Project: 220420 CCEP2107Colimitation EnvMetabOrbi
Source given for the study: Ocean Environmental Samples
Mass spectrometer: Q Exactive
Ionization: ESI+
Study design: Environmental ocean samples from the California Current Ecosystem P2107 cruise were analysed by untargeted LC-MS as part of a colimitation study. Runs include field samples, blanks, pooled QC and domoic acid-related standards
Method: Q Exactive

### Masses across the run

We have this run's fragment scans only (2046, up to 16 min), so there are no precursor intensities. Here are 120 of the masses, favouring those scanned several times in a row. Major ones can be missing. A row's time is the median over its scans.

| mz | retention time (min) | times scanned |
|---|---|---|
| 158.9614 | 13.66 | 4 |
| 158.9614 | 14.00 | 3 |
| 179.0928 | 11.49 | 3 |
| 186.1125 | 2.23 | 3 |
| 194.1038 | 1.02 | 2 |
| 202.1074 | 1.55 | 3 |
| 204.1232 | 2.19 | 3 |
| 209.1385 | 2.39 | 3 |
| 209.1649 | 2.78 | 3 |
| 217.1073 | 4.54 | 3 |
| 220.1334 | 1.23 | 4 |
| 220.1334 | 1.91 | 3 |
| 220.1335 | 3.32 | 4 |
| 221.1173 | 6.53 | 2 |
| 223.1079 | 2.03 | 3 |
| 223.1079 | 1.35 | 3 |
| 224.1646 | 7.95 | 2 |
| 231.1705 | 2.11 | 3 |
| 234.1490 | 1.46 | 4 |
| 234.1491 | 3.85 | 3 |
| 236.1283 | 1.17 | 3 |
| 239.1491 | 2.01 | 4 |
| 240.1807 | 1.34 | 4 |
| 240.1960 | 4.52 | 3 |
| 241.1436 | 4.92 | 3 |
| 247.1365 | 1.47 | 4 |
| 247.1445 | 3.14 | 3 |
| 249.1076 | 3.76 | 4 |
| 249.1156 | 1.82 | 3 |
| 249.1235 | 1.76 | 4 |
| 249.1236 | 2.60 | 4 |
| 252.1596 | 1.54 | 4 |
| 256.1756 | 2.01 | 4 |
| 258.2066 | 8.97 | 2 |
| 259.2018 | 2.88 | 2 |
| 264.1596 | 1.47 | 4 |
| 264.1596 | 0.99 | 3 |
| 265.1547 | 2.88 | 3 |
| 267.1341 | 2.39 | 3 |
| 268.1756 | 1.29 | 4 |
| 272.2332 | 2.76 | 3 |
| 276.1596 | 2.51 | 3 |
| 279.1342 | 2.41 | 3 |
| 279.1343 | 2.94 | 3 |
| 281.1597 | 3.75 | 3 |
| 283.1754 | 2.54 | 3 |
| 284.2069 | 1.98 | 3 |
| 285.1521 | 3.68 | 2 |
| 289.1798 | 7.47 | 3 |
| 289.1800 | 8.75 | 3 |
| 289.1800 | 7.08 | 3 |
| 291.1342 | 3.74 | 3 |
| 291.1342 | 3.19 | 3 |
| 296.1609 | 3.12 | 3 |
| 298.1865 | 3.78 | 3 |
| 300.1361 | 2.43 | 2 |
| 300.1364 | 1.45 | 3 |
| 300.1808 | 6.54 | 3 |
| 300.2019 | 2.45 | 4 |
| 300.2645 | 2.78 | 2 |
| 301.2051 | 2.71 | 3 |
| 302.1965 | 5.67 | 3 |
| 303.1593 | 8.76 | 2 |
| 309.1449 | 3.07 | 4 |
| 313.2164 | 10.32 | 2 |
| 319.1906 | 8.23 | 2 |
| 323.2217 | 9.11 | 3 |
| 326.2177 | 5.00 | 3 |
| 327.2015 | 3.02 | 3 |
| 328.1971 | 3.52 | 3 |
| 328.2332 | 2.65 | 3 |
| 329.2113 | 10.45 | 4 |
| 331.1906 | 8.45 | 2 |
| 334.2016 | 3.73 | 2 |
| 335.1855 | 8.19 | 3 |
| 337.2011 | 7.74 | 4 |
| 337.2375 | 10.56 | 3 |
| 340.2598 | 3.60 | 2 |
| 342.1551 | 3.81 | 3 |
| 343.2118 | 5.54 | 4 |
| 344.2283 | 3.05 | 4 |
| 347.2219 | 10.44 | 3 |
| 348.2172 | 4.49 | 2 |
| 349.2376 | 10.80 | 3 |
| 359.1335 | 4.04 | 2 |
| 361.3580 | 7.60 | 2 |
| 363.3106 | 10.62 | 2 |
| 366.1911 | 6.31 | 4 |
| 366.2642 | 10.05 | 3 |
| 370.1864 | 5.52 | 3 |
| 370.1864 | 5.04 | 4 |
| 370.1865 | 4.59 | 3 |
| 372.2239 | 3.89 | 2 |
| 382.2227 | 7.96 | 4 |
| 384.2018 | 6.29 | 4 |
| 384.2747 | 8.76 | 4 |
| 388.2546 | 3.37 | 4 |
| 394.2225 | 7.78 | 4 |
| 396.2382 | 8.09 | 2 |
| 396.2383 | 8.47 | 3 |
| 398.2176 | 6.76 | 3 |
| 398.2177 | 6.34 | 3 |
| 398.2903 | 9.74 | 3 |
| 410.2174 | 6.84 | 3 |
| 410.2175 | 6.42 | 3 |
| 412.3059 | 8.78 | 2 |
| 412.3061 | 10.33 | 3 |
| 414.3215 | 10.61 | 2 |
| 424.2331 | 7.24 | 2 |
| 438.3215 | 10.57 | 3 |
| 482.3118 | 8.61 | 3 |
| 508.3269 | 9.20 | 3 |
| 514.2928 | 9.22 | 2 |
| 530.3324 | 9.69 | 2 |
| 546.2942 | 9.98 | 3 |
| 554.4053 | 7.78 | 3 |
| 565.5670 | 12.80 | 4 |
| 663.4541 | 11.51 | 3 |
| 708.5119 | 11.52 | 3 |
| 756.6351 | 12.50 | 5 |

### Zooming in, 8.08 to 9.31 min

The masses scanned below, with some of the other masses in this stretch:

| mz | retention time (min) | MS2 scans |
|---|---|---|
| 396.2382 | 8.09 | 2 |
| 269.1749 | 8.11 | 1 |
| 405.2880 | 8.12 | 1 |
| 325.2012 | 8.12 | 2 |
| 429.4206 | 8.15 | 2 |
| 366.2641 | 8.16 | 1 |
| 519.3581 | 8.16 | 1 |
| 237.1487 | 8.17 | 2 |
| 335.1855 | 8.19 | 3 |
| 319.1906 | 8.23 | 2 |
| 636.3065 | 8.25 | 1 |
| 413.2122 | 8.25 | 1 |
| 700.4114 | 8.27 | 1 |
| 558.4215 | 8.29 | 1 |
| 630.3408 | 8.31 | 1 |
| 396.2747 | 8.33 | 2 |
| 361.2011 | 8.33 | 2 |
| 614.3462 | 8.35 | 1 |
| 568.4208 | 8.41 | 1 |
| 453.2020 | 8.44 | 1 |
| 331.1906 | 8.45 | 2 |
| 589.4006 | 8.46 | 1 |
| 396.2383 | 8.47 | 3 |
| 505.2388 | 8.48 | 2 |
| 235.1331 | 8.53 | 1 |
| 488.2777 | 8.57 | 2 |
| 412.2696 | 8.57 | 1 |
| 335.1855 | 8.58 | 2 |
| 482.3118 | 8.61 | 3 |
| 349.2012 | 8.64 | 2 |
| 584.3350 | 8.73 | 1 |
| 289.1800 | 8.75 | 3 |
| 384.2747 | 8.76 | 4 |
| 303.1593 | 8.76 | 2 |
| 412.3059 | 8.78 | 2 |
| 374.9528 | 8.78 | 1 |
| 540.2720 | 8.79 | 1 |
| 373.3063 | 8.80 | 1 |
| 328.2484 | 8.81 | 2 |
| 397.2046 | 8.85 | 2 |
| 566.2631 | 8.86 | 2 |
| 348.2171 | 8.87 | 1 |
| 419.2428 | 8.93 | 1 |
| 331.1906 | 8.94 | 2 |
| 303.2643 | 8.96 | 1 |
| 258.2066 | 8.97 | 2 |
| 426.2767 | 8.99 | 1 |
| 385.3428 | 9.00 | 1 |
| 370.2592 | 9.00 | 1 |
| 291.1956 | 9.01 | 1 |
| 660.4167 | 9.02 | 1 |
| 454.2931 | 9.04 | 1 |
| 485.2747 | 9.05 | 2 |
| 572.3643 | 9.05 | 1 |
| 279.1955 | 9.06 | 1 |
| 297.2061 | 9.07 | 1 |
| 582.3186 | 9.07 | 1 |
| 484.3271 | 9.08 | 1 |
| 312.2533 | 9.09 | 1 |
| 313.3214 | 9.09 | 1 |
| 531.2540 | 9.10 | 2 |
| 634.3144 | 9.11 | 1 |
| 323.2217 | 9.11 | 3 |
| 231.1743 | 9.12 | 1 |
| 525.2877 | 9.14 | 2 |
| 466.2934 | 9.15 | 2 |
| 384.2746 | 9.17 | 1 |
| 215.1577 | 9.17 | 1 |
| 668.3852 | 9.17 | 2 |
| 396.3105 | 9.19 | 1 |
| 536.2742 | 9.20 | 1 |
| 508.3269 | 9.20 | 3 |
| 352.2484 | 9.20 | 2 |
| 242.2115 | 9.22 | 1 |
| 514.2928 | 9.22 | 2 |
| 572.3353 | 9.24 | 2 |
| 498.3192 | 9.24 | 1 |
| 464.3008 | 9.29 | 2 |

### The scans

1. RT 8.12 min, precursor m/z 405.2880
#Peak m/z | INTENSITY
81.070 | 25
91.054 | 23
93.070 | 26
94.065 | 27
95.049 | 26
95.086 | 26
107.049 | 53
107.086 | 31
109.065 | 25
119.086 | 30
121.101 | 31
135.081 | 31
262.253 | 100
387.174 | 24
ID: Low-mass fragments fit 135.081 C9H11O+, 119.086 C9H11+, 109.065 C7H9O+, 107.086 C8H11+, 107.049 C7H7O+, 95.086 C7H11+, 95.049 C6H7O+, 94.065 C6H8N+, 93.070 C7H9+, 91.054 C7H7+, 81.070 C6H9+. Often a marker: 91.054 (benzyl or tropylium); isomers are possible.

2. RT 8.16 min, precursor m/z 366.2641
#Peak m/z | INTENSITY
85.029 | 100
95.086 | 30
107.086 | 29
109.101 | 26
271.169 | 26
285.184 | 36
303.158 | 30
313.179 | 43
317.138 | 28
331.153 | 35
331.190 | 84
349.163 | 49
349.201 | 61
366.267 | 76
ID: Low-mass fragments fit 109.101 C8H13+, 107.086 C8H11+, 95.086 C7H11+, 85.029 C4H5O2+.

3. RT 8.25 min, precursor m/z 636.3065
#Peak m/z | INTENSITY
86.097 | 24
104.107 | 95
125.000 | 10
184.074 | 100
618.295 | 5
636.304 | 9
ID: Low-mass fragments fit 104.107 C5H14NO+, 86.097 C5H12N+. Often a marker: 104.107 (choline); isomers are possible.

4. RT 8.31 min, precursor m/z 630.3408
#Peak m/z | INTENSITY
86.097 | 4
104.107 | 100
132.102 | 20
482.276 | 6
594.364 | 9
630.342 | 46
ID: Low-mass fragments fit 132.102 C6H14NO2+, 104.107 C5H14NO+. Often a marker: 104.107 (choline); isomers are possible.

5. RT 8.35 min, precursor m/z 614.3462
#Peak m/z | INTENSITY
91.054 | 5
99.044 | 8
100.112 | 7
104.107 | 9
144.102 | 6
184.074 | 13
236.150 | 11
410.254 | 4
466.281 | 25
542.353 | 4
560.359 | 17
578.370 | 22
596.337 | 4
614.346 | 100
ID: Precursor loses HCl to 578.370. Low-mass fragments fit 144.102 C7H14NO2+, 104.107 C5H14NO+, 100.112 C6H14N+, 99.044 C5H7O2+, 91.054 C7H7+. Often a marker: 104.107 (choline), 91.054 (benzyl or tropylium); isomers are possible.

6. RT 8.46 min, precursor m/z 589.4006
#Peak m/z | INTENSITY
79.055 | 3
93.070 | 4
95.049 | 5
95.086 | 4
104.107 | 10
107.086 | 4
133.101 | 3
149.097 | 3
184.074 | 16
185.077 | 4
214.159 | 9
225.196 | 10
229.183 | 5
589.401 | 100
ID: Low-mass fragments fit 149.097 C10H13O+, 107.086 C8H11+, 104.107 C5H14NO+, 95.086 C7H11+, 95.049 C6H7O+, 93.070 C7H9+, 79.055 C6H7+. Often a marker: 104.107 (choline); isomers are possible.

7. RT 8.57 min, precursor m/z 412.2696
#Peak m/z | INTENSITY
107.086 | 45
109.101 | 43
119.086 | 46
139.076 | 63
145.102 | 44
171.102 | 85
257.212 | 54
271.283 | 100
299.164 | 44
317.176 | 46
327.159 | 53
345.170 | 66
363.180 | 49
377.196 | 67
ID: Ion formula probably C22H38NO6+.
Peak assignments: 107.086: C8H11+ | 109.101: C8H13+ | 119.086: C9H11+ | 139.076: C8H11O2+ | 171.102: C9H15O3+ | 257.212: C15H29O3+ | 299.164: C19H23O3+ | 317.176: C19H25O4+

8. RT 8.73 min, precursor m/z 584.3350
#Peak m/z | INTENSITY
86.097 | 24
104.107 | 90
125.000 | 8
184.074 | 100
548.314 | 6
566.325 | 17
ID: A weak lead: LPC 22:6;O, C30H50NO8P, [M+H]+.
Peak assignments: 86.097: C5H12N+ | 104.107: C5H14NO+ | 125.000: C2H6O4P+ | 184.074: C5H15NO4P+ | 548.314: C30H47NO6P+ (2 H2O lost) | 566.325: C30H49NO7P+ (H2O lost)

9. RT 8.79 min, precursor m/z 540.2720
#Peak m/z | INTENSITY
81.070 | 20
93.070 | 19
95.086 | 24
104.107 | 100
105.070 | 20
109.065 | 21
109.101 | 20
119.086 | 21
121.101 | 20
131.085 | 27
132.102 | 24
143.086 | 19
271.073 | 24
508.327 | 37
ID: Low-mass fragments fit 143.086 C11H11+, 132.102 C6H14NO2+, 131.085 C10H11+, 119.086 C9H11+, 109.101 C8H13+, 109.065 C7H9O+, 105.070 C8H9+, 104.107 C5H14NO+, 95.086 C7H11+, 93.070 C7H9+, 81.070 C6H9+. Often a marker: 104.107 (choline); isomers are possible.

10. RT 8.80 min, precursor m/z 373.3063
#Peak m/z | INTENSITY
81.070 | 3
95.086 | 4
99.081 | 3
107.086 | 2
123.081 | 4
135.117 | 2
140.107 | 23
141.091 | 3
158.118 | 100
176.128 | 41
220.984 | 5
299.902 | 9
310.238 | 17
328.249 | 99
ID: Ion formula probably C20H41N2O4+.
Peak assignments: 95.086: C7H11+ | 140.107: C8H14NO+ | 158.118: C8H16NO2+ | 176.128: C8H18NO3+ | 310.238: C18H32NO3+ | 328.249: C18H34NO4+ (C2H7N lost)

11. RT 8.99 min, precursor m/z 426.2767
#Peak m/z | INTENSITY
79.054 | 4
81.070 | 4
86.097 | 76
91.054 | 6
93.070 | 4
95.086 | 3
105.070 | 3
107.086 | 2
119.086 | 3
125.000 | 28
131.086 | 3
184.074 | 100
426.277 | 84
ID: Ion formula probably C23H41NO4P+.
Peak assignments: 79.054: C6H7+ | 86.097: C5H12N+ | 91.054: C7H7+ | 93.070: C7H9+ | 125.000: C2H6O4P+ | 184.074: C5H15NO4P+ | 426.277: precursor

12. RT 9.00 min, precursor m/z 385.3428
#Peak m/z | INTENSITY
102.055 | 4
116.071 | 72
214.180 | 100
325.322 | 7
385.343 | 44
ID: C22H45N2O3+; most likely C22H44N2O3 as [M+H]+. No structure assigned. Class: Organonitrogen compounds.
Peak assignments: 116.071: C5H10NO2+ | 214.180: C12H24NO2+ | 325.322: C20H41N2O+ (C2H4O2 lost) | 385.343: precursor

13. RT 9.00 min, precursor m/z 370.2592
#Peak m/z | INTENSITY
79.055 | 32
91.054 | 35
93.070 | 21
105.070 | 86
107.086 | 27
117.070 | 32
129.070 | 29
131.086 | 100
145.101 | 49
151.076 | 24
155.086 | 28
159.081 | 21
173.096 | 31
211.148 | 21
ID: Level 3: related to the [M+NH4]+ ion of 2(3H)-Furanone, 5-[4-[1-(acetyloxy)-4-oxo-5-[(2Z)-2-penten-1-yl]-2-cyclopenten-1-yl]butyl]dihydro-, CCC=CCC1C(=O)C=CC1(CCCCC1CCC(=O)O1)OC(C)=O, with +H4 (+4.0313 Da). Formula C20H32O5, [M+NH4]+. The link is tentative.
Peak assignments: 79.055: C6H7+ | 91.054: C7H7+ | 93.070: C7H9+ | 105.070: C8H9+ | 107.086: C8H11+ | 117.070: C9H9+ | 129.070: C10H9+ | 131.086: C10H11+ | 155.086: C12H11+ | 159.081: C11H11O+ | 173.096: C12H13O+

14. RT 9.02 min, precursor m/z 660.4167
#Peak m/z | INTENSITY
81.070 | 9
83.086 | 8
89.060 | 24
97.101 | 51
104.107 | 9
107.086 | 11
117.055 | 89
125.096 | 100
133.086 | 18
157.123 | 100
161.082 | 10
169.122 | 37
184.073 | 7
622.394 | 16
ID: C30H62NO14+; most likely C30H58O14 as [M+NH4]+. No structure assigned.
Peak assignments: 81.070: C6H9+ | 83.086: C6H11+ | 89.060: C4H9O2+ | 97.101: C7H13+ | 107.086: C8H11+ | 117.055: C5H9O3+ | 125.096: C8H13O+ | 157.123: C9H17O2+ | 169.122: C10H17O2+

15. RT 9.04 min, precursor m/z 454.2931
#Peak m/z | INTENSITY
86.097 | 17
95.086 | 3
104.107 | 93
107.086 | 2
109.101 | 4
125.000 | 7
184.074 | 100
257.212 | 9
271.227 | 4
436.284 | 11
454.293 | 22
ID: Lipid: LPC 13:0 (C21H44NO7P, [M+H]+). Branching and the place of the chain on the backbone are not determined.
Peak assignments: 86.097: C5H12N+ | 104.107: C5H14NO+ | 125.000: C2H6O4P+ | 184.074: C5H15NO4P+ | 257.212: C15H29O3+ | 271.227: C16H31O3+ | 436.284: C21H43NO6P+ (H2O lost) | 454.293: precursor

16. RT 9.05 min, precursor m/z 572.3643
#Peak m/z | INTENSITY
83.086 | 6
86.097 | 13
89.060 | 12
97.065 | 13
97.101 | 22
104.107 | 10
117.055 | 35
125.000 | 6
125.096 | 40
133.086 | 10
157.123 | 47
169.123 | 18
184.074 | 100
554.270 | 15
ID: Low-mass fragments fit 169.123 C10H17O2+, 157.123 C9H17O2+, 125.096 C8H13O+, 117.055 C5H9O3+, 104.107 C5H14NO+, 97.101 C7H13+, 97.065 C6H9O+, 89.060 C4H9O2+, 86.097 C5H12N+, 83.086 C6H11+.

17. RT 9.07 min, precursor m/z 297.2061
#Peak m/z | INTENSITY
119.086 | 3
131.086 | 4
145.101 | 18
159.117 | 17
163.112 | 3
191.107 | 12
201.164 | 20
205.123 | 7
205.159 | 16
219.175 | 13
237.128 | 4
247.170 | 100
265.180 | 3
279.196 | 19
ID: Ion formula C17H29O4+; adduct and structure open.
Peak assignments: 159.117: C12H15+ | 201.164: C15H21+ | 205.159: C14H21O+ (C3H8O3 lost) | 219.175: C15H23O+ (C2H6O3 lost) | 247.170: C16H23O2+ | 279.196: C17H27O3+ (H2O lost)

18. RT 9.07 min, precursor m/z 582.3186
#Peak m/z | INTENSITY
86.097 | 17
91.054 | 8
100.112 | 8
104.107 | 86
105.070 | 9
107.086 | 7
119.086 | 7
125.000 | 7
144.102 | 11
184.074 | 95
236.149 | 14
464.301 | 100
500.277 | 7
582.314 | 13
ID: Ranked ion formulas (unconfirmed): C30H49NO8P+ 0.79. The first would be C30H48NO8P as [M+H]+. If C30H49NO8P+: assigned product ions: 500.277 C25H43NO7P+, 236.149 C10H22NO5+, 184.074 C5H15NO4P+, 144.102 C7H14NO2+, 125.000 C2H6O4P+, 119.086 C9H11+, 107.086 C8H11+, 105.070 C8H9+, 104.107 C5H14NO+, 100.112 C6H14N+, 91.054 C7H7+, 86.097 C5H12N+.

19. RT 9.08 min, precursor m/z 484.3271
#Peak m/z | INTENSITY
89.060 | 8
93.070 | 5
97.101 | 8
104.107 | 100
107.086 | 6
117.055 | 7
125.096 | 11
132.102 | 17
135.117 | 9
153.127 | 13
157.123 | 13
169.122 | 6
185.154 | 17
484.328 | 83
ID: Ion formula probably C26H46NO7+.
Peak assignments: 93.070: C7H9+ | 97.101: C7H13+ | 104.107: C5H14NO+ | 107.086: C8H11+ | 117.055: C5H9O3+ | 125.096: C8H13O+ | 132.102: C6H14NO2+ | 135.117: C10H15+ | 153.127: C10H17O+ | 157.123: C9H17O2+ | 169.122: C10H17O2+ | 185.154: C11H21O2+ | 484.328: precursor

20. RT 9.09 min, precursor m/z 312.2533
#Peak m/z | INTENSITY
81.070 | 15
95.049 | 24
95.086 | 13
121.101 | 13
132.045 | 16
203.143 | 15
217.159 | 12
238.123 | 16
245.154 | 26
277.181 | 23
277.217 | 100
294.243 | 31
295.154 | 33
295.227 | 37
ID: Ion formula C18H34NO3+; adduct and structure open.
Peak assignments: 81.070: C6H9+ | 95.049: C6H7O+ | 95.086: C7H11+ | 217.159: C15H21O+ | 277.217: C18H29O2+ (H2O + NH3 lost) | 294.243: C18H32NO2+ (H2O lost) | 295.227: C18H31O3+ (NH3 lost)

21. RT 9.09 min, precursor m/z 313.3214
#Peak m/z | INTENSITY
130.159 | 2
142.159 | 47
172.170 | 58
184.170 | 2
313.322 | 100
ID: C19H41N2O+; most likely C19H40N2O as [M+H]+. No structure assigned.
Chance of each structure for C19H40N2O [M+H]+: CCCCCCCCNCCC(=O)NCCCCCCCC (in silico), p=0.10 | something else, p=0.90
Peak assignments: 142.159: C9H20N+ | 172.170: C10H22NO+ | 313.322: precursor

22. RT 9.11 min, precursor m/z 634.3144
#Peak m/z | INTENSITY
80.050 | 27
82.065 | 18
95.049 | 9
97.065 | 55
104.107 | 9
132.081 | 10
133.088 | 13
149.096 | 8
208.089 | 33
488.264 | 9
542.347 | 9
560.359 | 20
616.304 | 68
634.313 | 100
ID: Precursor loses H2O to 616.304. Ranked ion formulas (unconfirmed): C33H49NO9P+ 0.83. The first would be C33H48NO9P as [M+H]+. If C33H49NO9P+: peaks explained: 616.304 C33H47NO8P+, 149.096 C10H13O+, 132.081 C9H10N+, 104.107 C5H14NO+, 97.065 C6H9O+, 95.049 C6H7O+, 82.065 C5H8N+, 80.050 C5H6N+.

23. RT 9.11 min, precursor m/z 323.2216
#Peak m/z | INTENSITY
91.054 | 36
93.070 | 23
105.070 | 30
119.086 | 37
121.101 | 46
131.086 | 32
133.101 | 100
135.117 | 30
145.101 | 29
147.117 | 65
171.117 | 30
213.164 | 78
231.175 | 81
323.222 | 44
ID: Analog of Dihydrotestosterone (CC12CCC3C(CCC4CC(=O)CCC43C)C1CCC2O); mass difference +31.9898, +O2. So [M+H]+ of C19H30O4. Treat the relationship as a lead only.
Peak assignments: 91.054: C7H7+ | 93.070: C7H9+ | 105.070: C8H9+ | 119.086: C9H11+ | 131.086: C10H11+ | 135.117: C10H15+ | 147.117: C11H15+ | 171.117: C13H15+ | 213.164: C16H21+ | 323.222: precursor

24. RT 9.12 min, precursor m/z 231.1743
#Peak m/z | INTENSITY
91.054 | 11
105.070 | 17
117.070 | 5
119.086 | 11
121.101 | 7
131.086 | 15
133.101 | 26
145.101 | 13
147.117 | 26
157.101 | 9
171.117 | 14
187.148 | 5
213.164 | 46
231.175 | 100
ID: Ion formula C16H23O+; adduct and structure open.
Peak assignments: 91.054: C7H7+ | 105.070: C8H9+ | 117.070: C9H9+ | 119.086: C9H11+ | 131.086: C10H11+ | 147.117: C11H15+ (C5H8O lost) | 157.101: C12H13+ (C4H10O lost) | 171.117: C13H15+ (C3H8O lost) | 187.148: C14H19+ (C2H4O lost) | 213.164: C16H21+ (H2O lost) | 231.175: precursor

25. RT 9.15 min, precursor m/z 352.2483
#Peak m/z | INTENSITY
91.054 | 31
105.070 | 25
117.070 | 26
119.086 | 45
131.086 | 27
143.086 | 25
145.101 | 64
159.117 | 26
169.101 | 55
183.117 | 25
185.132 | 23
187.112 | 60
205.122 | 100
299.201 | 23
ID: C20H34NO4+; most likely C20H30O4 as [M+NH4]+. No structure assigned.
Peak assignments: 91.054: C7H7+ | 105.070: C8H9+ | 117.070: C9H9+ | 119.086: C9H11+ | 131.086: C10H11+ | 143.086: C11H11+ | 159.117: C12H15+ | 169.101: C13H13+ | 183.117: C14H15+ | 185.132: C14H17+ | 187.112: C13H15O+ | 205.122: C13H17O2+ | 299.201: C20H27O2+ (2 H2O + NH3 lost)

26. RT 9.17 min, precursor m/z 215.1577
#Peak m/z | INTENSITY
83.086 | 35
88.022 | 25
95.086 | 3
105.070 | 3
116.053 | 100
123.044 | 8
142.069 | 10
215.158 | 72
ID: C11H23N2S+; most likely C11H22N2S as [M+H]+. No structure assigned.
Peak assignments: 83.086: C6H11+ | 88.022: C3H6NS+ | 116.053: C5H10NS+ (C6H13N lost) | 142.069: C7H12NS+ (C4H11N lost) | 215.158: precursor

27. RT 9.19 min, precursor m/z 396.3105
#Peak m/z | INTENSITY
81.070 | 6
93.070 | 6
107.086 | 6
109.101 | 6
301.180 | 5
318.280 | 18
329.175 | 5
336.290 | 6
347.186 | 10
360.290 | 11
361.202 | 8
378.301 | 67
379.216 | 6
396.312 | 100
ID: Ion formula C23H42NO4+; adduct and structure open.
Peak assignments: 81.070: C6H9+ | 93.070: C7H9+ | 107.086: C8H11+ | 109.101: C8H13+ | 318.280: C21H36NO+ (C2H6O3 lost) | 336.290: C21H38NO2+ (C2H4O2 lost) | 360.290: C23H38NO2+ (2 H2O lost) | 378.301: C23H40NO3+ (H2O lost) | 396.312: precursor

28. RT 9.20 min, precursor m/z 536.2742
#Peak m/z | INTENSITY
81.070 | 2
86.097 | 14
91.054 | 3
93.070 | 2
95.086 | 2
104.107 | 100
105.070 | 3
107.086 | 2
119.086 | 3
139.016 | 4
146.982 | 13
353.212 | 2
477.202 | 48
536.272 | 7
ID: A weak lead: LPC 18:5, C26H44NO7P, [M+Na]+.
Peak assignments: 86.097: C5H12N+ | 104.107: C5H14NO+ | 146.982: C2H5NaO4P+ | 477.202: C23H35NaO7P+ (C3H9N lost) | 536.272: precursor

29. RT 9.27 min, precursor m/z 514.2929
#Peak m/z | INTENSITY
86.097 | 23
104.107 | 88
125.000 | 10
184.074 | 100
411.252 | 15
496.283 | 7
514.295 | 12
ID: Comes out with scan 28, and the two masses fit one molecule, C26H44NO7P, as [M+Na]+ there and [M+H]+ here. Lipid: LPC 18:5 (C26H44NO7P, [M+H]+). Double-bond position and branching are not determined.
Peak assignments: 86.097: C5H12N+ | 104.107: C5H14NO+ | 125.000: C2H6O4P+ | 184.074: C5H15NO4P+ | 411.252: C19H40O7P+ | 496.283: C26H43NO6P+ (H2O lost) | 514.295: precursor

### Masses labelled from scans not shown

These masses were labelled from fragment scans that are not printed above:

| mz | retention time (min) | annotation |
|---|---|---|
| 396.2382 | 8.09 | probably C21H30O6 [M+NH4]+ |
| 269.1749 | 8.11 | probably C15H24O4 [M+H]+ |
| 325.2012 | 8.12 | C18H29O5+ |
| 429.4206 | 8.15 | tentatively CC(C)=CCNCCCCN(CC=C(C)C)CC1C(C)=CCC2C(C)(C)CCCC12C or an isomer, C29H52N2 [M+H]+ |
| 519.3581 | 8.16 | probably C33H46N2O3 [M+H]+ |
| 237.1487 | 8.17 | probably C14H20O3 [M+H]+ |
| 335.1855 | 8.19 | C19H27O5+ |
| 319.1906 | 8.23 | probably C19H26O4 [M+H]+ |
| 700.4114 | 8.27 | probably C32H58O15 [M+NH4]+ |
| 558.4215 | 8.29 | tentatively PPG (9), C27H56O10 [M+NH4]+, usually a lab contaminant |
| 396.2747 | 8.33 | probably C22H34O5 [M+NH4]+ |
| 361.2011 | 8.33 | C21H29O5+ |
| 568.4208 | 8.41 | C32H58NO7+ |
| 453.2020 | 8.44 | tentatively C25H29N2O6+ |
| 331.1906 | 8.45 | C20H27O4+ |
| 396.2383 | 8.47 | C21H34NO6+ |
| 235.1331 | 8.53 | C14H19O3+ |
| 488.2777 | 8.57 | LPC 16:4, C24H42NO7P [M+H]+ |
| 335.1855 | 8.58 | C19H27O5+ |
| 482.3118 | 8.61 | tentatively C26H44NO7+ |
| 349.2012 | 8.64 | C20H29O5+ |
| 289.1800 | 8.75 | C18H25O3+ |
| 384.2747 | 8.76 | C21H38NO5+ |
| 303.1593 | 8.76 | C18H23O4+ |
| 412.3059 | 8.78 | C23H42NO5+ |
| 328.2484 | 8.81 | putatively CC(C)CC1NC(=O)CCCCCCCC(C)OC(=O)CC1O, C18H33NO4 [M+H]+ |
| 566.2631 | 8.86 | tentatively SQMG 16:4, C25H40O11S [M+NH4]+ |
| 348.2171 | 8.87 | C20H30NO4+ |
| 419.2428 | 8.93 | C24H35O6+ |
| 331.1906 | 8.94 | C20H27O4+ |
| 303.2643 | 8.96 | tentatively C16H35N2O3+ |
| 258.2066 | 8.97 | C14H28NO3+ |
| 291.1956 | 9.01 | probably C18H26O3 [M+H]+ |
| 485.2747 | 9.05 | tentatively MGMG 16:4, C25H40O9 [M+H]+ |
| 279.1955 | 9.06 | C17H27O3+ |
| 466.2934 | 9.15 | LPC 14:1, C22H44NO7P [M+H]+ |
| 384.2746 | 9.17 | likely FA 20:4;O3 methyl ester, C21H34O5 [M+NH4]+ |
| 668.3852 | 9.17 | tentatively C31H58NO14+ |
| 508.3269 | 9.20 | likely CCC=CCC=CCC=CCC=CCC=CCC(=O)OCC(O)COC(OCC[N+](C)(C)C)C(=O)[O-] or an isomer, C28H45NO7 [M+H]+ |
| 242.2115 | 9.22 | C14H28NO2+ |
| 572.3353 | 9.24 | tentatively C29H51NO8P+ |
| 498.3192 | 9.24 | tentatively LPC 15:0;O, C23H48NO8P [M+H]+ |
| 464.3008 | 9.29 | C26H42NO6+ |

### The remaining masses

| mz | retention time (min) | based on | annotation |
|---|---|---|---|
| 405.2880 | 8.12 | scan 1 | unknown |
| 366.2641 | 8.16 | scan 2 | unknown |
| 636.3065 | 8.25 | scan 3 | unknown |
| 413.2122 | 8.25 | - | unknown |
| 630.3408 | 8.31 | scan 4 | unknown |
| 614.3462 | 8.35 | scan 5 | unknown |
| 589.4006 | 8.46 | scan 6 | unknown |
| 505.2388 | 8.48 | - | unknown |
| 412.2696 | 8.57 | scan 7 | tentatively C22H38NO6+ |
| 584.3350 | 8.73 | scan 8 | tentatively LPC 22:6;O, C30H50NO8P [M+H]+ |
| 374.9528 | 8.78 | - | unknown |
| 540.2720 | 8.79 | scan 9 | unknown |
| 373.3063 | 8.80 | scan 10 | tentatively C20H41N2O4+ |
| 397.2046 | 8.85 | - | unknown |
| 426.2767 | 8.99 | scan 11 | tentatively C23H41NO4P+ |
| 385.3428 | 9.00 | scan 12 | probably C22H44N2O3 [M+H]+ |
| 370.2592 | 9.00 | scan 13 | probably C20H32O5 [M+NH4]+ |
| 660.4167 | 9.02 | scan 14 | probably C30H58O14 [M+NH4]+ |
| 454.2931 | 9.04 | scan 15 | LPC 13:0, C21H44NO7P [M+H]+ |
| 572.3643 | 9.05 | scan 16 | unknown |
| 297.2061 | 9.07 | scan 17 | C17H29O4+ |
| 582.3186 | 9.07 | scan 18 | unknown |
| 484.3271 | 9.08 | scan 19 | tentatively C26H46NO7+ |
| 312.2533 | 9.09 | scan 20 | C18H34NO3+ |
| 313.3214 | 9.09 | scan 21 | probably C19H40N2O [M+H]+ |
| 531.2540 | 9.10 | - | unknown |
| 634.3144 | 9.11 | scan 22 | unknown |
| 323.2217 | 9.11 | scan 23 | probably C19H30O4 [M+H]+ |
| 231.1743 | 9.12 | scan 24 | C16H23O+ |
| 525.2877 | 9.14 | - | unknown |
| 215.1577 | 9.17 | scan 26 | probably C11H22N2S [M+H]+ |
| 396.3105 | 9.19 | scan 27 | C23H42NO4+ |
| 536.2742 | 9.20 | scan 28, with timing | probably [M+Na]+ of the molecule that gives 514.2928 (LPC 18:5) |
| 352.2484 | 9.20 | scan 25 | probably C20H30O4 [M+NH4]+ |
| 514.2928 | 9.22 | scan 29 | LPC 18:5, C26H44NO7P [M+H]+ |

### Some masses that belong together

- At 9.22 min, 2 masses probably come from one molecule, LPC 18:5 (C26H44NO7P): 514.2928 [M+H]+ and 536.2742 [M+Na]+.